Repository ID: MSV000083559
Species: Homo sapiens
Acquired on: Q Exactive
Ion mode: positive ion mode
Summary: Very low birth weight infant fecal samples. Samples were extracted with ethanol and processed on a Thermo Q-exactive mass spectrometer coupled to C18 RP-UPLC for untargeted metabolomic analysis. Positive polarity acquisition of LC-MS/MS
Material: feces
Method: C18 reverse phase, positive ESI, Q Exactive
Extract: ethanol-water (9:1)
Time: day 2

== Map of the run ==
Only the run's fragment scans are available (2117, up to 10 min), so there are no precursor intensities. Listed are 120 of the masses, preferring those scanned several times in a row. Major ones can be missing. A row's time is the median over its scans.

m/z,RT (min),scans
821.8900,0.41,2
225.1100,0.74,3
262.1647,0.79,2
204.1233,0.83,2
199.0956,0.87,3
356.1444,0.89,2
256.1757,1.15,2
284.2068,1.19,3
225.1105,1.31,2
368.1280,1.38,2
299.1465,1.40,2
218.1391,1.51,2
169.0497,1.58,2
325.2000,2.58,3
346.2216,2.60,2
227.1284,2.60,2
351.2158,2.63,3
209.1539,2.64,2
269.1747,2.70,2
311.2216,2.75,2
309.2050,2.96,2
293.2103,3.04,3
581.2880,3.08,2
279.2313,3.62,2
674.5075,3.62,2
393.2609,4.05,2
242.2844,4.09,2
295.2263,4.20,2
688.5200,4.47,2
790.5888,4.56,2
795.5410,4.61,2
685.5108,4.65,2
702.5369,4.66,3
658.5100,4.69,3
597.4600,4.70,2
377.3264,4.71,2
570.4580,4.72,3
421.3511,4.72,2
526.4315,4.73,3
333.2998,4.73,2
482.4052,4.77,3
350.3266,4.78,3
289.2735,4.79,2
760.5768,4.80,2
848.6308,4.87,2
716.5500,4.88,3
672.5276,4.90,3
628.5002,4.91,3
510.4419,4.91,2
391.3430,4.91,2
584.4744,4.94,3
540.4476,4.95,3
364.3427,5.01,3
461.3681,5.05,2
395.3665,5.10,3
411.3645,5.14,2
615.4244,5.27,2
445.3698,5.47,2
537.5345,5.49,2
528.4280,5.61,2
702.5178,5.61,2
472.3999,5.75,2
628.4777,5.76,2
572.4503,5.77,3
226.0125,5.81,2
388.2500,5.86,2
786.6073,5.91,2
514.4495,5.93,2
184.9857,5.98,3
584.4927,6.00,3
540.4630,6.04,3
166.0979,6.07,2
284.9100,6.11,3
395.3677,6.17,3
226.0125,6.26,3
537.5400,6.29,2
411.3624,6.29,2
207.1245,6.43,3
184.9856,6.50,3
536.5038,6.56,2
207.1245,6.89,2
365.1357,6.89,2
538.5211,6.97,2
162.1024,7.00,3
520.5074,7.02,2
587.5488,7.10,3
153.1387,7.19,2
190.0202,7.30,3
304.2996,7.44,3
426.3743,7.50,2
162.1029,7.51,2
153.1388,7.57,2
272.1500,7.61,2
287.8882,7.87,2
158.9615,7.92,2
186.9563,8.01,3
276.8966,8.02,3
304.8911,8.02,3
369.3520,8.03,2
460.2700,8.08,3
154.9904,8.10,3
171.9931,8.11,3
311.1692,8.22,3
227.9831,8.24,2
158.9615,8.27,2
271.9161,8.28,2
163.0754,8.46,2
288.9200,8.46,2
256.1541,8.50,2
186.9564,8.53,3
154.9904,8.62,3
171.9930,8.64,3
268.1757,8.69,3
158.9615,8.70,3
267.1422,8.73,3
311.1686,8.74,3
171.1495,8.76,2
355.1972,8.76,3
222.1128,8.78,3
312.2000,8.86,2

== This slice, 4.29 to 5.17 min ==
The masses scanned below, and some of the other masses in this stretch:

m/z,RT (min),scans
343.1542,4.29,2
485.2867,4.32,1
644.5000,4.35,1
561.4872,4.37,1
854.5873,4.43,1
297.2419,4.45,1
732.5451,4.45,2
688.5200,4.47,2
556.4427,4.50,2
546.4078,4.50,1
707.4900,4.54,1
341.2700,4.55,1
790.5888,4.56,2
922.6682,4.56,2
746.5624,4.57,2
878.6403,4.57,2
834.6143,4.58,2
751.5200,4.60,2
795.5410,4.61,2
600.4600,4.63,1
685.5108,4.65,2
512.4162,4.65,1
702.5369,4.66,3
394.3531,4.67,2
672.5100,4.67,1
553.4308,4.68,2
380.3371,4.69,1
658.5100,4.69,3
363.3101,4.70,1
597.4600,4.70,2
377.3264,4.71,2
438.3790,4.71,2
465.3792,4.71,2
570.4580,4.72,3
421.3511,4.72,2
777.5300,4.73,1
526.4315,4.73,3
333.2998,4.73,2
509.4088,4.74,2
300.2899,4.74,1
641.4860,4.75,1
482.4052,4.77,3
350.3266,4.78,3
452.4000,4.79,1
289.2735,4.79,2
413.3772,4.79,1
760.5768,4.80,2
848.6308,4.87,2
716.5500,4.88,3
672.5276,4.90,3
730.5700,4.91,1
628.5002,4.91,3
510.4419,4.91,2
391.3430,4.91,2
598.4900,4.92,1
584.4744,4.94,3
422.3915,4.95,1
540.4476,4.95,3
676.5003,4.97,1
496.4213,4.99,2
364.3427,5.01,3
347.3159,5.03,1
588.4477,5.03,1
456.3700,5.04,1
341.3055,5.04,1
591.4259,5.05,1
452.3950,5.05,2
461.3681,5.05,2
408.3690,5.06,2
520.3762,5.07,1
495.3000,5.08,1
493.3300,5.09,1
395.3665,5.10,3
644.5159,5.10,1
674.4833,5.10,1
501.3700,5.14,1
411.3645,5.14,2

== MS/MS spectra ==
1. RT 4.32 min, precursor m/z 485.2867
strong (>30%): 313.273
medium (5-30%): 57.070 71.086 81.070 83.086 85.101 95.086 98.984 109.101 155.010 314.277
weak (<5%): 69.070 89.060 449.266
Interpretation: Level 3: C22H45O9P | [M+H]+ | LPG 16:0 or isomer. Branching and the place of the chain on the backbone are not determined. Compound class: lysophosphatidylglycerol.
Peak assignments: 109.101 = C8H13+; 155.010 = C3H8O5P+; 313.273 = C19H37O3+; 449.266 = C22H42O7P+

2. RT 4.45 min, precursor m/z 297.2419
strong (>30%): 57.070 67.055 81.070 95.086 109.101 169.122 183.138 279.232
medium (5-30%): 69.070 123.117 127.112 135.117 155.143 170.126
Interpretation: Composition C18H33O3+; not identified further.
Peak assignments: 57.070 = C4H9+; 67.055 = C5H7+; 69.070 = C5H9+; 81.070 = C6H9+; 95.086 = C7H11+; 109.101 = C8H13+; 123.117 = C9H15+; 127.112 = C8H15O+; 135.117 = C10H15+; 155.143 = C10H19O+; 169.122 = C10H17O2+; 183.138 = C11H19O2+; 279.232 = C18H31O2+

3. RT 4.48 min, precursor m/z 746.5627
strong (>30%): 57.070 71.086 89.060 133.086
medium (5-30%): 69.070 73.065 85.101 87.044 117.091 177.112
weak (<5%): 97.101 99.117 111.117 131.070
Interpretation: Ion C37H80NO13+, likely [M+NH4]+ of C37H76O13; structure open. Class: Organooxygen compounds.
Peak assignments: 57.070 = C4H9+; 69.070 = C5H9+; 71.086 = C5H11+; 73.065 = C4H9O+; 85.101 = C6H13+; 87.044 = C4H7O2+; 89.060 = C4H9O2+; 111.117 = C8H15+; 117.091 = C6H13O2+; 133.086 = C6H13O3+; 177.112 = C8H17O4+

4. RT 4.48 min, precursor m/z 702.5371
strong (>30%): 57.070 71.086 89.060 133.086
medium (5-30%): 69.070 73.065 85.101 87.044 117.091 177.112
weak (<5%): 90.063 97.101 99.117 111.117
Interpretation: Ion C35H76NO12+, likely [M+NH4]+ of C35H72O12; structure open. Class: Organooxygen compounds.
Peak assignments: 57.070 = C4H9+; 69.070 = C5H9+; 71.086 = C5H11+; 73.065 = C4H9O+; 85.101 = C6H13+; 87.044 = C4H7O2+; 89.060 = C4H9O2+; 117.091 = C6H13O2+; 133.086 = C6H13O3+; 177.112 = C8H17O4+

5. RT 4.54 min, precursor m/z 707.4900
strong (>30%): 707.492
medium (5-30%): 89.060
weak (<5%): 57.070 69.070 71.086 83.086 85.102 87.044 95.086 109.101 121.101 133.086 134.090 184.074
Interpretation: Ion C35H72NaO12+, likely [M+Na]+ of C35H72O12; structure open. Class: Organooxygen compounds. This ion alone may not settle the call.
Peak assignments: 57.070 = C4H9+; 69.070 = C5H9+; 71.086 = C5H11+; 83.086 = C6H11+; 85.102 = C6H13+; 87.044 = C4H7O2+; 89.060 = C4H9O2+; 95.086 = C7H11+; 109.101 = C8H13+; 121.101 = C9H13+; 133.086 = C6H13O3+; 707.492 = C35H72NaO12+ precursor

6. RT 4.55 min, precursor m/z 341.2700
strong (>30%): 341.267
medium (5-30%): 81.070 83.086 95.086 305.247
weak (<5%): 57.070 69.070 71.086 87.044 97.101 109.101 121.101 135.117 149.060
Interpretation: Ion C20H37O4+, likely [M+H]+ of C20H36O4; structure open.
Peak assignments: 57.070 = C4H9+; 69.070 = C5H9+; 71.086 = C5H11+; 81.070 = C6H9+; 83.086 = C6H11+; 87.044 = C4H7O2+; 95.086 = C7H11+; 97.101 = C7H13+; 109.101 = C8H13+; 121.101 = C9H13+; 135.117 = C10H15+; 149.060 = C9H9O2+; 305.247 = C20H33O2+; 341.267 = C20H37O4+ precursor

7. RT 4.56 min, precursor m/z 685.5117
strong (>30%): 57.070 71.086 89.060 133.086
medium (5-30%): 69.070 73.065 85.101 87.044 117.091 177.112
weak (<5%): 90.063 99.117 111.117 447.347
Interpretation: Comes out with scan 4, and together they fit one molecule, C35H72O12, as [M+NH4]+ there and [M+H]+ here. The ion is then C35H73O12+.
Peak assignments: 57.070 = C4H9+; 69.070 = C5H9+; 71.086 = C5H11+; 73.065 = C4H9O+; 85.101 = C6H13+; 87.044 = C4H7O2+; 89.060 = C4H9O2+; 117.091 = C6H13O2+; 133.086 = C6H13O3+; 177.112 = C8H17O4+

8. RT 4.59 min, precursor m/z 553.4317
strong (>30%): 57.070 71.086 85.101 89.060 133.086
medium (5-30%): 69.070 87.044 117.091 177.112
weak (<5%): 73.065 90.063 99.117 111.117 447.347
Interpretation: Ion C29H61O9+, likely [M+H]+ of C29H60O9; structure open. Class: Organooxygen compounds.
Peak assignments: 57.070 = C4H9+; 69.070 = C5H9+; 71.086 = C5H11+; 73.065 = C4H9O+; 85.101 = C6H13+; 87.044 = C4H7O2+; 89.060 = C4H9O2+; 99.117 = C7H15+; 111.117 = C8H15+; 117.091 = C6H13O2+; 133.086 = C6H13O3+; 177.112 = C8H17O4+
Possible structures for C29H60O9 [M+H]+ (probability): 0.27 CCCCCCCCCCCCCOCCOCCOCCOCCOCCOCCOCCOCCO; 0.03 CCCCCCC(C)CCCCCOCCOCCOCCOCCOCCOCCOCCOCCO (in silico); 0.70 none of these

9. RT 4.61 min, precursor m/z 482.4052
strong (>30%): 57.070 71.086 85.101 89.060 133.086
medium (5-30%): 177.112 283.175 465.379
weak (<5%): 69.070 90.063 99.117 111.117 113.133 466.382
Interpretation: Ion C25H56NO7+, likely [M+NH4]+ of C25H52O7; structure open. Class: Organooxygen compounds.
Peak assignments: 57.070 = C4H9+; 69.070 = C5H9+; 71.086 = C5H11+; 85.101 = C6H13+; 99.117 = C7H15+; 111.117 = C8H15+; 283.175 = C12H27O7+; 465.379 = C25H53O7+

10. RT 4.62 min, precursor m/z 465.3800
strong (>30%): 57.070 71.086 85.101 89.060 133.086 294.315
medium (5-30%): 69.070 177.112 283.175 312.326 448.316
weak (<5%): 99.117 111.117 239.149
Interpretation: Appears at about the same time as scan 9, and the two masses fit one molecule, C25H52O7, as [M+NH4]+ there and [M+H]+ here. The ion is then C25H53O7+.
Peak assignments: 57.070 = C4H9+; 69.070 = C5H9+; 71.086 = C5H11+; 85.101 = C6H13+; 99.117 = C7H15+; 283.175 = C12H27O7+

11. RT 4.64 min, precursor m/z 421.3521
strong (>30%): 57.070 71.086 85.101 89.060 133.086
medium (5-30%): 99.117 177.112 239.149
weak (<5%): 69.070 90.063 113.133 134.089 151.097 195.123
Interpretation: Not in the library, but it fragments like Laureth-5 (CCCCCCCCCCCCOCCOCCOCCOCCOCCO) offset by +14.0157 = +CH2. Formula C23H48O6, [M+H]+. Likely change: one more CH2 (methylated form or homolog). The link is tentative.
Peak assignments: 57.070 = C4H9+; 69.070 = C5H9+; 71.086 = C5H11+; 85.101 = C6H13+; 99.117 = C7H15+; 113.133 = C8H17+; 151.097 = C6H15O4+; 195.123 = C8H19O5+; 239.149 = C10H23O6+

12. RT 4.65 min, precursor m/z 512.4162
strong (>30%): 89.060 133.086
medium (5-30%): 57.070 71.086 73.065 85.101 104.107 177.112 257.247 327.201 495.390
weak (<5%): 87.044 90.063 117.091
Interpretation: Composition C26H58NO8+; not identified further. Class: Organooxygen compounds.
Peak assignments: 57.070 = C4H9+; 71.086 = C5H11+; 73.065 = C4H9O+; 85.101 = C6H13+; 89.060 = C4H9O2+; 117.091 = C6H13O2+; 133.086 = C6H13O3+; 177.112 = C8H17O4+; 257.247 = C16H33O2+; 327.201 = C14H31O8+; 495.390 = C26H55O8+

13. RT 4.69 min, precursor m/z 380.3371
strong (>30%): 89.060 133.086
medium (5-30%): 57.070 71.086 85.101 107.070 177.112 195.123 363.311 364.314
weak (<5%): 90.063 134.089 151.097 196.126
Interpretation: Likely 3,6,9,12-Tetraoxatetracosan-1-ol, CCCCCCCCCCCCOCCOCCOCCOCCO or a close isomer (C20H42O5, [M+NH4]+). Class: Organooxygen compounds.
Peak assignments: 57.070 = C4H9+; 71.086 = C5H11+; 85.101 = C6H13+; 107.070 = C4H11O3+; 151.097 = C6H15O4+; 195.123 = C8H19O5+; 363.311 = C20H43O5+

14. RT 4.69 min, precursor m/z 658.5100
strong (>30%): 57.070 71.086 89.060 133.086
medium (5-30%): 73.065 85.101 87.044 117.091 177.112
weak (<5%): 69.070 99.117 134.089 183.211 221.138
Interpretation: Tentatively C13-Alcohol-10-ethoxylate, CCCCCCCCCCCCCOCCOCCOCCOCCOCCOCCOCCOCCOCCOCCO or a related isomer (C33H68O11, [M+NH4]+). Class: Organooxygen compounds.
Peak assignments: 57.070 = C4H9+; 71.086 = C5H11+; 73.065 = C4H9O+; 85.101 = C6H13+; 87.044 = C4H7O2+; 89.060 = C4H9O2+; 99.117 = C7H15+; 117.091 = C6H13O2+; 133.086 = C6H13O3+; 177.112 = C8H17O4+
Possible structures for C33H68O11 [M+NH4]+ (probability): 0.38 C13-Alcohol-10-ethoxylate, CCCCCCCCCCCCCOCCOCCOCCOCCOCCOCCOCCOCCOCCOCCO; 0.04 CC(C)CCCCCCCCCCOCCOCCOCCOCCOCCOCCOCCOCCOCCOCCO; 0.58 none of these

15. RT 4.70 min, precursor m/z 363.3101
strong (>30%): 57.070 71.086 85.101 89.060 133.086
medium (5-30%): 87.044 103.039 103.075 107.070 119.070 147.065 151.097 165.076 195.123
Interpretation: Elutes with scan 13, and the two masses fit one molecule, C20H42O5, as [M+NH4]+ there and [M+H]+ here. [M+H]+ of C20H42O5. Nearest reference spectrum 3,6,9,12-Tetraoxatetracosan-1-ol, CCCCCCCCCCCCOCCOCCOCCOCCO; the fit is partial, so an isomer is as likely. Chain isomers are possible.
Peak assignments: 57.070 = C4H9+; 71.086 = C5H11+; 85.101 = C6H13+; 87.044 = C4H7O2+; 107.070 = C4H11O3+; 151.097 = C6H15O4+; 195.123 = C8H19O5+

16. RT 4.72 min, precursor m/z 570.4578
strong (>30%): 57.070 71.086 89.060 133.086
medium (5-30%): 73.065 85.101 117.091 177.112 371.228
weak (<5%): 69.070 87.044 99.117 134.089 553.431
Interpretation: Elutes with scan 8, and together they fit one molecule, C29H60O9, as [M+H]+ there and [M+NH4]+ here. Tentatively CCCCCCCCCCCCCOCCOCCOCCOCCOCCOCCOCCOCCO or a related isomer (C29H60O9, [M+NH4]+). Class: Organooxygen compounds.
Peak assignments: 57.070 = C4H9+; 71.086 = C5H11+; 73.065 = C4H9O+; 85.101 = C6H13+; 87.044 = C4H7O2+; 89.060 = C4H9O2+; 99.117 = C7H15+; 117.091 = C6H13O2+; 133.086 = C6H13O3+; 177.112 = C8H17O4+; 371.228 = C16H35O9+
Possible structures for C29H60O9 [M+NH4]+ (probability): 0.41 CCCCCCCCCCCCCOCCOCCOCCOCCOCCOCCOCCOCCO; 0.10 CC(C)CCCCCCCCCCOCCOCCOCCOCCOCCOCCOCCOCCO; 0.49 none of these

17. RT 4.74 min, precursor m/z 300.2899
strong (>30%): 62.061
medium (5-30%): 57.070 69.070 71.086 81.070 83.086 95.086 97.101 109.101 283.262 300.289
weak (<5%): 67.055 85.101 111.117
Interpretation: C18H37NO2, seen as [M+H]+. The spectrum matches Palmitoylethanolamide, CCCCCCCCCCCCCCCC(=O)NCCO (MSI level 2). Shorthand NAE 16:0. The spectrum does not place double bonds or branches. (Organic acids and derivatives / Carboximidic acids and derivatives).
Peak assignments: 57.070 = C4H9+; 62.061 = C2H8NO+; 69.070 = C5H9+; 71.086 = C5H11+; 81.070 = C6H9+; 83.086 = C6H11+; 85.101 = C6H13+; 95.086 = C7H11+; 97.101 = C7H13+; 109.101 = C8H13+; 111.117 = C8H15+; 283.262 = C18H35O2+; 300.289 = C18H38NO2+ precursor

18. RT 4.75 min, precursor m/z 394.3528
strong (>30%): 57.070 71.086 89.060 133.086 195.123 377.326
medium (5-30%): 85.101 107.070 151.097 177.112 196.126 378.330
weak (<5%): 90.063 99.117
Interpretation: Ion C21H48NO5+, likely [M+NH4]+ of C21H44O5; structure open. Class: Organooxygen compounds.
Peak assignments: 57.070 = C4H9+; 71.086 = C5H11+; 85.101 = C6H13+; 107.070 = C4H11O3+; 151.097 = C6H15O4+; 195.123 = C8H19O5+; 377.326 = C21H45O5+

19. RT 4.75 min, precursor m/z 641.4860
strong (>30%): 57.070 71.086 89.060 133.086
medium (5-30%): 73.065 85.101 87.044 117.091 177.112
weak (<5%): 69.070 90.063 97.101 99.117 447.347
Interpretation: Elutes with scan 14, and the two masses fit one molecule, C33H68O11, as [M+NH4]+ there and [M+H]+ here. The ion is then C33H69O11+.
Peak assignments: 57.070 = C4H9+; 71.086 = C5H11+; 73.065 = C4H9O+; 85.101 = C6H13+; 87.044 = C4H7O2+; 89.060 = C4H9O2+; 117.091 = C6H13O2+; 133.086 = C6H13O3+; 177.112 = C8H17O4+

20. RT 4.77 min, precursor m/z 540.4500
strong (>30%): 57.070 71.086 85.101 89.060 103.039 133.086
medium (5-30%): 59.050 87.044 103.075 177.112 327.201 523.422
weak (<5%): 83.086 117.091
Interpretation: Ion C28H62NO8+, likely [M+NH4]+ of C28H58O8; structure open. Class: Organooxygen compounds.
Peak assignments: 57.070 = C4H9+; 59.050 = C3H7O+; 71.086 = C5H11+; 83.086 = C6H11+; 85.101 = C6H13+; 87.044 = C4H7O2+; 103.039 = C4H7O3+; 103.075 = C5H11O2+; 117.091 = C6H13O2+; 327.201 = C14H31O8+; 523.422 = C28H59O8+
Possible structures for C28H58O8 [M+NH4]+ (probability): 0.48 CCCCCCCCCCCCCCOCCOCCOCCOCCOCCOCCOCCO; 0.52 none of these

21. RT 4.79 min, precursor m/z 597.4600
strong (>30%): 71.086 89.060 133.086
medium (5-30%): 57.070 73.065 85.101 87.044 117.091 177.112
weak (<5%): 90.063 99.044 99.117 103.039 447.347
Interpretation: Ion C31H65O10+, likely [M+H]+ of C31H64O10; structure open. Class: Organooxygen compounds.
Peak assignments: 57.070 = C4H9+; 71.086 = C5H11+; 73.065 = C4H9O+; 85.101 = C6H13+; 87.044 = C4H7O2+; 89.060 = C4H9O2+; 117.091 = C6H13O2+; 133.086 = C6H13O3+; 177.112 = C8H17O4+
Possible structures for C31H64O10 [M+H]+ (probability): 0.29 CCCCCCCCCCCCCOCCOCCOCCOCCOCCOCCOCCOCCOCCO; 0.06 CC(C)CCCCCCCCCCOCCOCCOCCOCCOCCOCCOCCOCCOCCO; 0.03 CCCCCCCCCCC(C)COCCOCCOCCOCCOCCOCCOCCOCCOCCO; 0.62 none of these

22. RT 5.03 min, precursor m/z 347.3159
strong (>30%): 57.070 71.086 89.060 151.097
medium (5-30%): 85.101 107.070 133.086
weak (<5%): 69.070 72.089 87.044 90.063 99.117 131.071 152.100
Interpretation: Likely 2-[2-(2-tetradecoxyethoxy)ethoxy]ethanol, CCCCCCCCCCCCCCOCCOCCOCCO or a close isomer (C20H42O4, [M+H]+). Class: Organooxygen compounds.
Peak assignments: 57.070 = C4H9+; 71.086 = C5H11+; 85.101 = C6H13+; 87.044 = C4H7O2+; 107.070 = C4H11O3+; 151.097 = C6H15O4+

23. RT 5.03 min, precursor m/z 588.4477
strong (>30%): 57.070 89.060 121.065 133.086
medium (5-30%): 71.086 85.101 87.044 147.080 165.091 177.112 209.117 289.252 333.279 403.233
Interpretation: Tentatively CCCCCCCCCCCCc1ccc(OCCOCCOCCOCCOCCOCCOCCO)cc1 or a related isomer (C32H58O8, [M+NH4]+).
Peak assignments: 57.070 = C4H9+; 71.086 = C5H11+; 85.101 = C6H13+; 87.044 = C4H7O2+; 121.065 = C8H9O+; 147.080 = C10H11O+; 165.091 = C10H13O2+; 209.117 = C12H17O3+; 289.252 = C20H33O+; 403.233 = C20H35O8+
Possible structures for C32H58O8 [M+NH4]+ (probability): 0.09 CCCCCCCCCCCCc1ccc(OCCOCCOCCOCCOCCOCCOCCO)cc1; 0.03 CCCCCCCCCCC(C)c1ccc(OCCOCCOCCOCCOCCOCCOCCO)cc1 (in silico); 0.88 none of these

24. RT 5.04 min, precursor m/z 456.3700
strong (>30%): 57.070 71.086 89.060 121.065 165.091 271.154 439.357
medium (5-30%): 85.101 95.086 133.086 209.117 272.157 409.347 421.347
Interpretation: Fragments with one fitting formula: 95.086 C7H11+, 89.060 C4H9O2+, 85.101 C6H13+, 71.086 C5H11+, 57.070 C4H9+. Often a marker: 89.060 (polyethylene glycol unit); isomers are possible.

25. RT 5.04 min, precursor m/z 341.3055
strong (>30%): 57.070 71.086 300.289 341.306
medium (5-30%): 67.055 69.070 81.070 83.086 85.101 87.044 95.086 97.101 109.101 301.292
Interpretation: Best ion formula, uncertain: C21H41O3+. May be an in-source fragment.
Peak assignments: 57.070 = C4H9+; 67.055 = C5H7+; 69.070 = C5H9+; 71.086 = C5H11+; 81.070 = C6H9+; 83.086 = C6H11+; 85.101 = C6H13+; 87.044 = C4H7O2+; 95.086 = C7H11+; 97.101 = C7H13+; 109.101 = C8H13+; 341.306 = C21H41O3+ precursor

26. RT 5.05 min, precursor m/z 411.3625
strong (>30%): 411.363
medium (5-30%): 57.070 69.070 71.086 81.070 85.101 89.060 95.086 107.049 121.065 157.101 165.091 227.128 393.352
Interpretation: Best ion formula, uncertain: C29H47O+.
Peak assignments: 57.070 = C4H9+; 69.070 = C5H9+; 71.086 = C5H11+; 81.070 = C6H9+; 85.101 = C6H13+; 95.086 = C7H11+; 107.049 = C7H7O+; 121.065 = C8H9O+; 157.101 = C12H13+; 393.352 = C29H45+; 411.363 = C29H47O+ precursor
Possible structures for C29H46O [M+H]+ (probability): 0.34 Stigmasta-3,5-dien-7-one, CCC(CCC(C)C1CCC2C3C(=O)C=C4C=CCCC4(C)C3CCC12C)C(C)C; 0.04 CCC(CCC(C)C1CCC2C3=CC=C4CC(O)C=CC4(C)C3CCC21C)C(C)C; 0.62 none of these

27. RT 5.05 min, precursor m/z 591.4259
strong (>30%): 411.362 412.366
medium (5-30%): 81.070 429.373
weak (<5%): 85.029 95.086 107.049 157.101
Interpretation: Tentatively CCC(CCC(C)C1CCC2C3C(=O)C=C4CC(OC5OC(CO)C(O)C(O)C5O)CCC4(C)C3CCC12C)C(C)C or a related isomer (C35H58O7, [M+H]+). Class: Steroids and steroid derivatives.
Peak assignments: 81.070 = C6H9+; 411.362 = C29H47O+; 429.373 = C29H49O2+

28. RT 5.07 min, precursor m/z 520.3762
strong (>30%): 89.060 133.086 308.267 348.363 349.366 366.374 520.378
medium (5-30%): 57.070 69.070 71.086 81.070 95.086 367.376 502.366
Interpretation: Tentatively the lipid LPE O-22:2 (C27H54NO6P, [M+H]+).
Peak assignments: 57.070 = C4H9+; 69.070 = C5H9+; 71.086 = C5H11+; 81.070 = C6H9+; 95.086 = C7H11+; 348.363 = C24H46N+; 366.374 = C24H48NO+; 502.366 = C27H53NO5P+; 520.378 = C27H55NO6P+ precursor

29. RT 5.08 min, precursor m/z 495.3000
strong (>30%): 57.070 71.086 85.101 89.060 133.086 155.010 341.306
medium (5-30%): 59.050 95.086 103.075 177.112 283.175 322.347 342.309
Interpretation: Fragments with one fitting formula: 95.086 C7H11+, 89.060 C4H9O2+, 85.101 C6H13+, 71.086 C5H11+, 59.050 C3H7O+, 57.070 C4H9+. Often a marker: 89.060 (polyethylene glycol unit); isomers are possible.

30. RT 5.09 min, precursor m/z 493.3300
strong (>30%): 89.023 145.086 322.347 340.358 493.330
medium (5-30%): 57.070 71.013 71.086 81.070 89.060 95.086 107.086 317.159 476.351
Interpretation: Best ion formula, uncertain: C30H46NaO4+. This scan alone may not settle the call.
Peak assignments: 57.070 = C4H9+; 71.013 = C3H3O2+; 71.086 = C5H11+; 81.070 = C6H9+; 89.023 = C3H5O3+; 95.086 = C7H11+; 107.086 = C8H11+; 145.086 = C7H13O3+; 493.330 = C30H46NaO4+ precursor
Possible structures for C30H46O4 [M+Na]+ (probability): 0.15 enoxolone, CC1(C(=O)O)CCC2(C)CCC3(C)C(=CC(=O)C4C5(C)CCC(O)C(C)(C)C5CCC43C)C2C1; 0.85 none of these

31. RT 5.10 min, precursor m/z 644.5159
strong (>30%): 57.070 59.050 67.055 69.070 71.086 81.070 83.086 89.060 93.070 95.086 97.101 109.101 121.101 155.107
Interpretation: Fragments with one fitting formula: 121.101 C9H13+, 109.101 C8H13+, 97.101 C7H13+, 95.086 C7H11+, 93.070 C7H9+, 89.060 C4H9O2+, 83.086 C6H11+, 81.070 C6H9+, 71.086 C5H11+, 69.070 C5H9+, 67.055 C5H7+, 59.050 C3H7O+, 57.070 C4H9+. Often a marker: 89.060 (polyethylene glycol unit); isomers are possible.

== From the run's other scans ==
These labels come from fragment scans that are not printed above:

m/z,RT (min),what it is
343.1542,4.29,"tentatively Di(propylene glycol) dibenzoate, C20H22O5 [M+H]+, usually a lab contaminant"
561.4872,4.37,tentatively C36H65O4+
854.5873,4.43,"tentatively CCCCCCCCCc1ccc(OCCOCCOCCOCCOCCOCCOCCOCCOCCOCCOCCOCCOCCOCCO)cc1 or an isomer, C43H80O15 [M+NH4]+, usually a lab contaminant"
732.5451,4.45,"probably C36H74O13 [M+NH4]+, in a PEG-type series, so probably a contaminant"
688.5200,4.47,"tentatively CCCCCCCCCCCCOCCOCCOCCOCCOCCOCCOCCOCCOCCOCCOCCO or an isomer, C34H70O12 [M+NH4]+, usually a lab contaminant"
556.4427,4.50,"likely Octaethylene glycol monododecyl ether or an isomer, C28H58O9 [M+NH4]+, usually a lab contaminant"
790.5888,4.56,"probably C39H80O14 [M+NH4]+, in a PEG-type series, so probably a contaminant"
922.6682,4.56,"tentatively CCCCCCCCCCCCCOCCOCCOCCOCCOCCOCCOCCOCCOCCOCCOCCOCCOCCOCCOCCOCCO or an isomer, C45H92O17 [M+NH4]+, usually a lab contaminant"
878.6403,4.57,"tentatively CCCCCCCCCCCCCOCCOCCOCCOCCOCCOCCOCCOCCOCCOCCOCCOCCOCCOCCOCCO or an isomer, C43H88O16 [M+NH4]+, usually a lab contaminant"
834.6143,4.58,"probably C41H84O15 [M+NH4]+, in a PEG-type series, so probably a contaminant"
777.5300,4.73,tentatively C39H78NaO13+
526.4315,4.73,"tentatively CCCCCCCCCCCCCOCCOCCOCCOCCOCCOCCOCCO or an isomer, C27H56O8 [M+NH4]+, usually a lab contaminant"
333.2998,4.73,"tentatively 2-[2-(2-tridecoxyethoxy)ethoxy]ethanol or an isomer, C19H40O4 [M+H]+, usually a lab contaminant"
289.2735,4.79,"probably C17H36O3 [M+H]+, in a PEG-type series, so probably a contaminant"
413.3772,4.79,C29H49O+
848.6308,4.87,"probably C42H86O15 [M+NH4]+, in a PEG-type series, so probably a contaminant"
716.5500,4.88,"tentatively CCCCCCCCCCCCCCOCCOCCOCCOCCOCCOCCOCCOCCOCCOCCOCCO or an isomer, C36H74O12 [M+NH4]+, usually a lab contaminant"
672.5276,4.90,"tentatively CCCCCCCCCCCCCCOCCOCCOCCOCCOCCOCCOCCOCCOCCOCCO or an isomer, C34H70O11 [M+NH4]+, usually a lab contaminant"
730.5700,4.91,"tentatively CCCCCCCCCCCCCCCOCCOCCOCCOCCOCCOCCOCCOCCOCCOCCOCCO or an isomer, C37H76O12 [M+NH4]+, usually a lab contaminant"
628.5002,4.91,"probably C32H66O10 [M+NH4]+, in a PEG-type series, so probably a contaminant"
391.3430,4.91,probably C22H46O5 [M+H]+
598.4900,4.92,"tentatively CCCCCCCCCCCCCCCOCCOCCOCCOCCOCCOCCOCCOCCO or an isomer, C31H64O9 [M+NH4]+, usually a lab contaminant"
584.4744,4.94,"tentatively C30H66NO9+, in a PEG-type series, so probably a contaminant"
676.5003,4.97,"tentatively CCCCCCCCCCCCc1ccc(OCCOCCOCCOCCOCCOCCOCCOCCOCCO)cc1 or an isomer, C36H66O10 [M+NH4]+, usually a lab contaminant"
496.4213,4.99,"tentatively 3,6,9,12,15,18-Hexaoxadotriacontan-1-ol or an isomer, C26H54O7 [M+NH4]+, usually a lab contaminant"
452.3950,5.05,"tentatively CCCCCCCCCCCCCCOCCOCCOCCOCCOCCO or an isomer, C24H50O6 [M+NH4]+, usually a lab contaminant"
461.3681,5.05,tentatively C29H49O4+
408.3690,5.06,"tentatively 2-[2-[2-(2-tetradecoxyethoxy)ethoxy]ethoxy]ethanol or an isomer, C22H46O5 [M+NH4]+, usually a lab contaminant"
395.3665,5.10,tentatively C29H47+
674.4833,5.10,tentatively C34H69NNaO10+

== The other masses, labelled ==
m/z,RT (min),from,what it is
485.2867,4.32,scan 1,"tentatively LPG 16:0 or an isomer, C22H45O9P [M+H]+"
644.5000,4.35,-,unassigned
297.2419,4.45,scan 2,C18H33O3+
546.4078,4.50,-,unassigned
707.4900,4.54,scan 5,probably C35H72O12 [M+Na]+
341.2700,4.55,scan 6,probably C20H36O4 [M+H]+
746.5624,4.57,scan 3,"probably C37H76O13 [M+NH4]+, in a PEG-type series, so probably a contaminant"
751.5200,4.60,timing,"probably [M+Na]+ of the molecule that gives 746.5624 (C37H76O13), in a PEG-type series, so probably a contaminant"
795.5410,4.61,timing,"probably [M+Na]+ of the molecule that gives 790.5888 (C39H80O14), in a PEG-type series, so probably a contaminant"
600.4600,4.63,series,"likely an ethoxylated polymer, in a series 44.026 Da apart in neutral mass"
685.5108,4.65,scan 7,probably C35H72O12 [M+H]+
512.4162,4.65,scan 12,"C26H58NO8+, in a PEG-type series, so probably a contaminant"
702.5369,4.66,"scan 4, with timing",probably [M+NH4]+ of the molecule that gives 685.5108 (C35H72O12)
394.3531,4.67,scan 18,"probably C21H44O5 [M+NH4]+, in a PEG-type series, so probably a contaminant"
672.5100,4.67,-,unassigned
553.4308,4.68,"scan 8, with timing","probably [M+H]+ of the molecule that gives 570.4580 (tentatively CCCCCCCCCCCCCOCCOCCOCCOCCOCCOCCOCCOCCO or an isomer), usually a lab contaminant"
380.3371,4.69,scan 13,"likely 3,6,9,12-Tetraoxatetracosan-1-ol or an isomer, C20H42O5 [M+NH4]+, usually a lab contaminant"
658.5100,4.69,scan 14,"tentatively C13-Alcohol-10-ethoxylate or an isomer, C33H68O11 [M+NH4]+, usually a lab contaminant"
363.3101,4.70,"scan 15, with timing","probably [M+H]+ of the molecule that gives 380.3371 (likely 3,6,9,12-Tetraoxatetracosan-1-ol or an isomer), usually a lab contaminant"
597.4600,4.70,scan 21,probably C31H64O10 [M+H]+
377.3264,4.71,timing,"probably [M+H]+ of the molecule that gives 394.3531 (C21H44O5), in a PEG-type series, so probably a contaminant"
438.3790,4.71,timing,"probably [M+NH4]+ of the molecule that gives 421.3511 (C23H48O6), in a PEG-type series, so probably a contaminant"
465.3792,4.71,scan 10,"probably C25H52O7 [M+H]+, in a PEG-type series, so probably a contaminant"
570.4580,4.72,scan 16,"tentatively CCCCCCCCCCCCCOCCOCCOCCOCCOCCOCCOCCOCCO or an isomer, C29H60O9 [M+NH4]+, usually a lab contaminant"
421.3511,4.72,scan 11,"probably C23H48O6 [M+H]+, in a PEG-type series, so probably a contaminant"
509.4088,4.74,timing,"probably [M+H]+ of the molecule that gives 526.4315 (tentatively CCCCCCCCCCCCCOCCOCCOCCOCCOCCOCCOCCO or an isomer), usually a lab contaminant"
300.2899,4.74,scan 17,"putatively Palmitoylethanolamide or an isomer, C18H37NO2 [M+H]+"
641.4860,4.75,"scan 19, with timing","probably [M+H]+ of the molecule that gives 658.5100 (tentatively C13-Alcohol-10-ethoxylate or an isomer), usually a lab contaminant"
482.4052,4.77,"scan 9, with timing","probably [M+NH4]+ of the molecule that gives 465.3792 (C25H52O7), in a PEG-type series, so probably a contaminant"
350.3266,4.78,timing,"probably [M+NH4]+ of the molecule that gives 333.2998 (tentatively 2-[2-(2-tridecoxyethoxy)ethoxy]ethanol or an isomer), usually a lab contaminant"
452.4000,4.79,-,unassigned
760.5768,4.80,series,"likely an ethoxylated polymer, in a series 44.026 Da apart in neutral mass"
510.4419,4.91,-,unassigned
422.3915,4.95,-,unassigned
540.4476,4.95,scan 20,"probably C28H58O8 [M+NH4]+, in a PEG-type series, so probably a contaminant"
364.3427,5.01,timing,"probably [M+NH4]+ of the molecule that gives 347.3159 (likely 2-[2-(2-tetradecoxyethoxy)ethoxy]ethanol or an isomer), usually a lab contaminant"
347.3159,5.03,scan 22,"likely 2-[2-(2-tetradecoxyethoxy)ethoxy]ethanol or an isomer, C20H42O4 [M+H]+, usually a lab contaminant"
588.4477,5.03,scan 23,"tentatively CCCCCCCCCCCCc1ccc(OCCOCCOCCOCCOCCOCCOCCO)cc1 or an isomer, C32H58O8 [M+NH4]+, usually a lab contaminant"
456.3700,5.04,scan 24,unassigned
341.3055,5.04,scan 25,tentatively C21H41O3+
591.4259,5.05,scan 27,"tentatively CCC(CCC(C)C1CCC2C3C(=O)C=C4CC(OC5OC(CO)C(O)C(O)C5O)CCC4(C)C3CCC12C)C(C)C or an isomer, C35H58O7 [M+H]+"
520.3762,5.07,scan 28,"tentatively LPE O-22:2, C27H54NO6P [M+H]+"
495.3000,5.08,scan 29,unassigned
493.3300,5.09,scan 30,tentatively C30H46NaO4+
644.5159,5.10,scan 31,unassigned
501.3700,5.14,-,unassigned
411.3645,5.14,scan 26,tentatively C29H47O+

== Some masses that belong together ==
- At 4.56 min, 2 masses probably come from one molecule, C39H80O14, in a PEG-type series, so probably a contaminant: 790.5888 [M+NH4]+ and 795.5410 [M+Na]+.
- At 4.57 min, 2 masses probably come from one molecule, C37H76O13, in a PEG-type series, so probably a contaminant: 746.5624 [M+NH4]+ and 751.5200 [M+Na]+.
- At 4.65 min, 2 masses probably come from one molecule, C35H72O12: 685.5108 [M+H]+ and 702.5369 [M+NH4]+.
- At 4.67 min, 2 masses probably come from one molecule, C21H44O5, in a PEG-type series, so probably a contaminant: 394.3531 [M+NH4]+ and 377.3264 [M+H]+.
- At 4.69 min, 2 masses probably come from one molecule, likely 3,6,9,12-Tetraoxatetracosan-1-ol or an isomer (C20H42O5), usually a lab contaminant: 380.3371 [M+NH4]+ and 363.3101 [M+H]+.
- At 4.69 min, 2 masses probably come from one molecule, tentatively C13-Alcohol-10-ethoxylate or an isomer (C33H68O11), usually a lab contaminant: 658.5100 [M+NH4]+ and 641.4860 [M+H]+.
- At 4.71 min, 2 masses probably come from one molecule, C25H52O7, in a PEG-type series, so probably a contaminant: 465.3792 [M+H]+ and 482.4052 [M+NH4]+.
- At 4.72 min, 2 masses probably come from one molecule, tentatively CCCCCCCCCCCCCOCCOCCOCCOCCOCCOCCOCCOCCO or an isomer (C29H60O9), usually a lab contaminant: 570.4580 [M+NH4]+ and 553.4308 [M+H]+.
- At 4.72 min, 2 masses probably come from one molecule, C23H48O6, in a PEG-type series, so probably a contaminant: 421.3511 [M+H]+ and 438.3790 [M+NH4]+.
- At 4.73 min, 2 masses probably come from one molecule, tentatively CCCCCCCCCCCCCOCCOCCOCCOCCOCCOCCOCCO or an isomer (C27H56O8), usually a lab contaminant: 526.4315 [M+NH4]+ and 509.4088 [M+H]+.
- At 4.73 min, 2 masses probably come from one molecule, tentatively 2-[2-(2-tridecoxyethoxy)ethoxy]ethanol or an isomer (C19H40O4), usually a lab contaminant: 333.2998 [M+H]+ and 350.3266 [M+NH4]+.
- At 5.03 min, 2 masses probably come from one molecule, likely 2-[2-(2-tetradecoxyethoxy)ethoxy]ethanol or an isomer (C20H42O4), usually a lab contaminant: 347.3159 [M+H]+ and 364.3427 [M+NH4]+.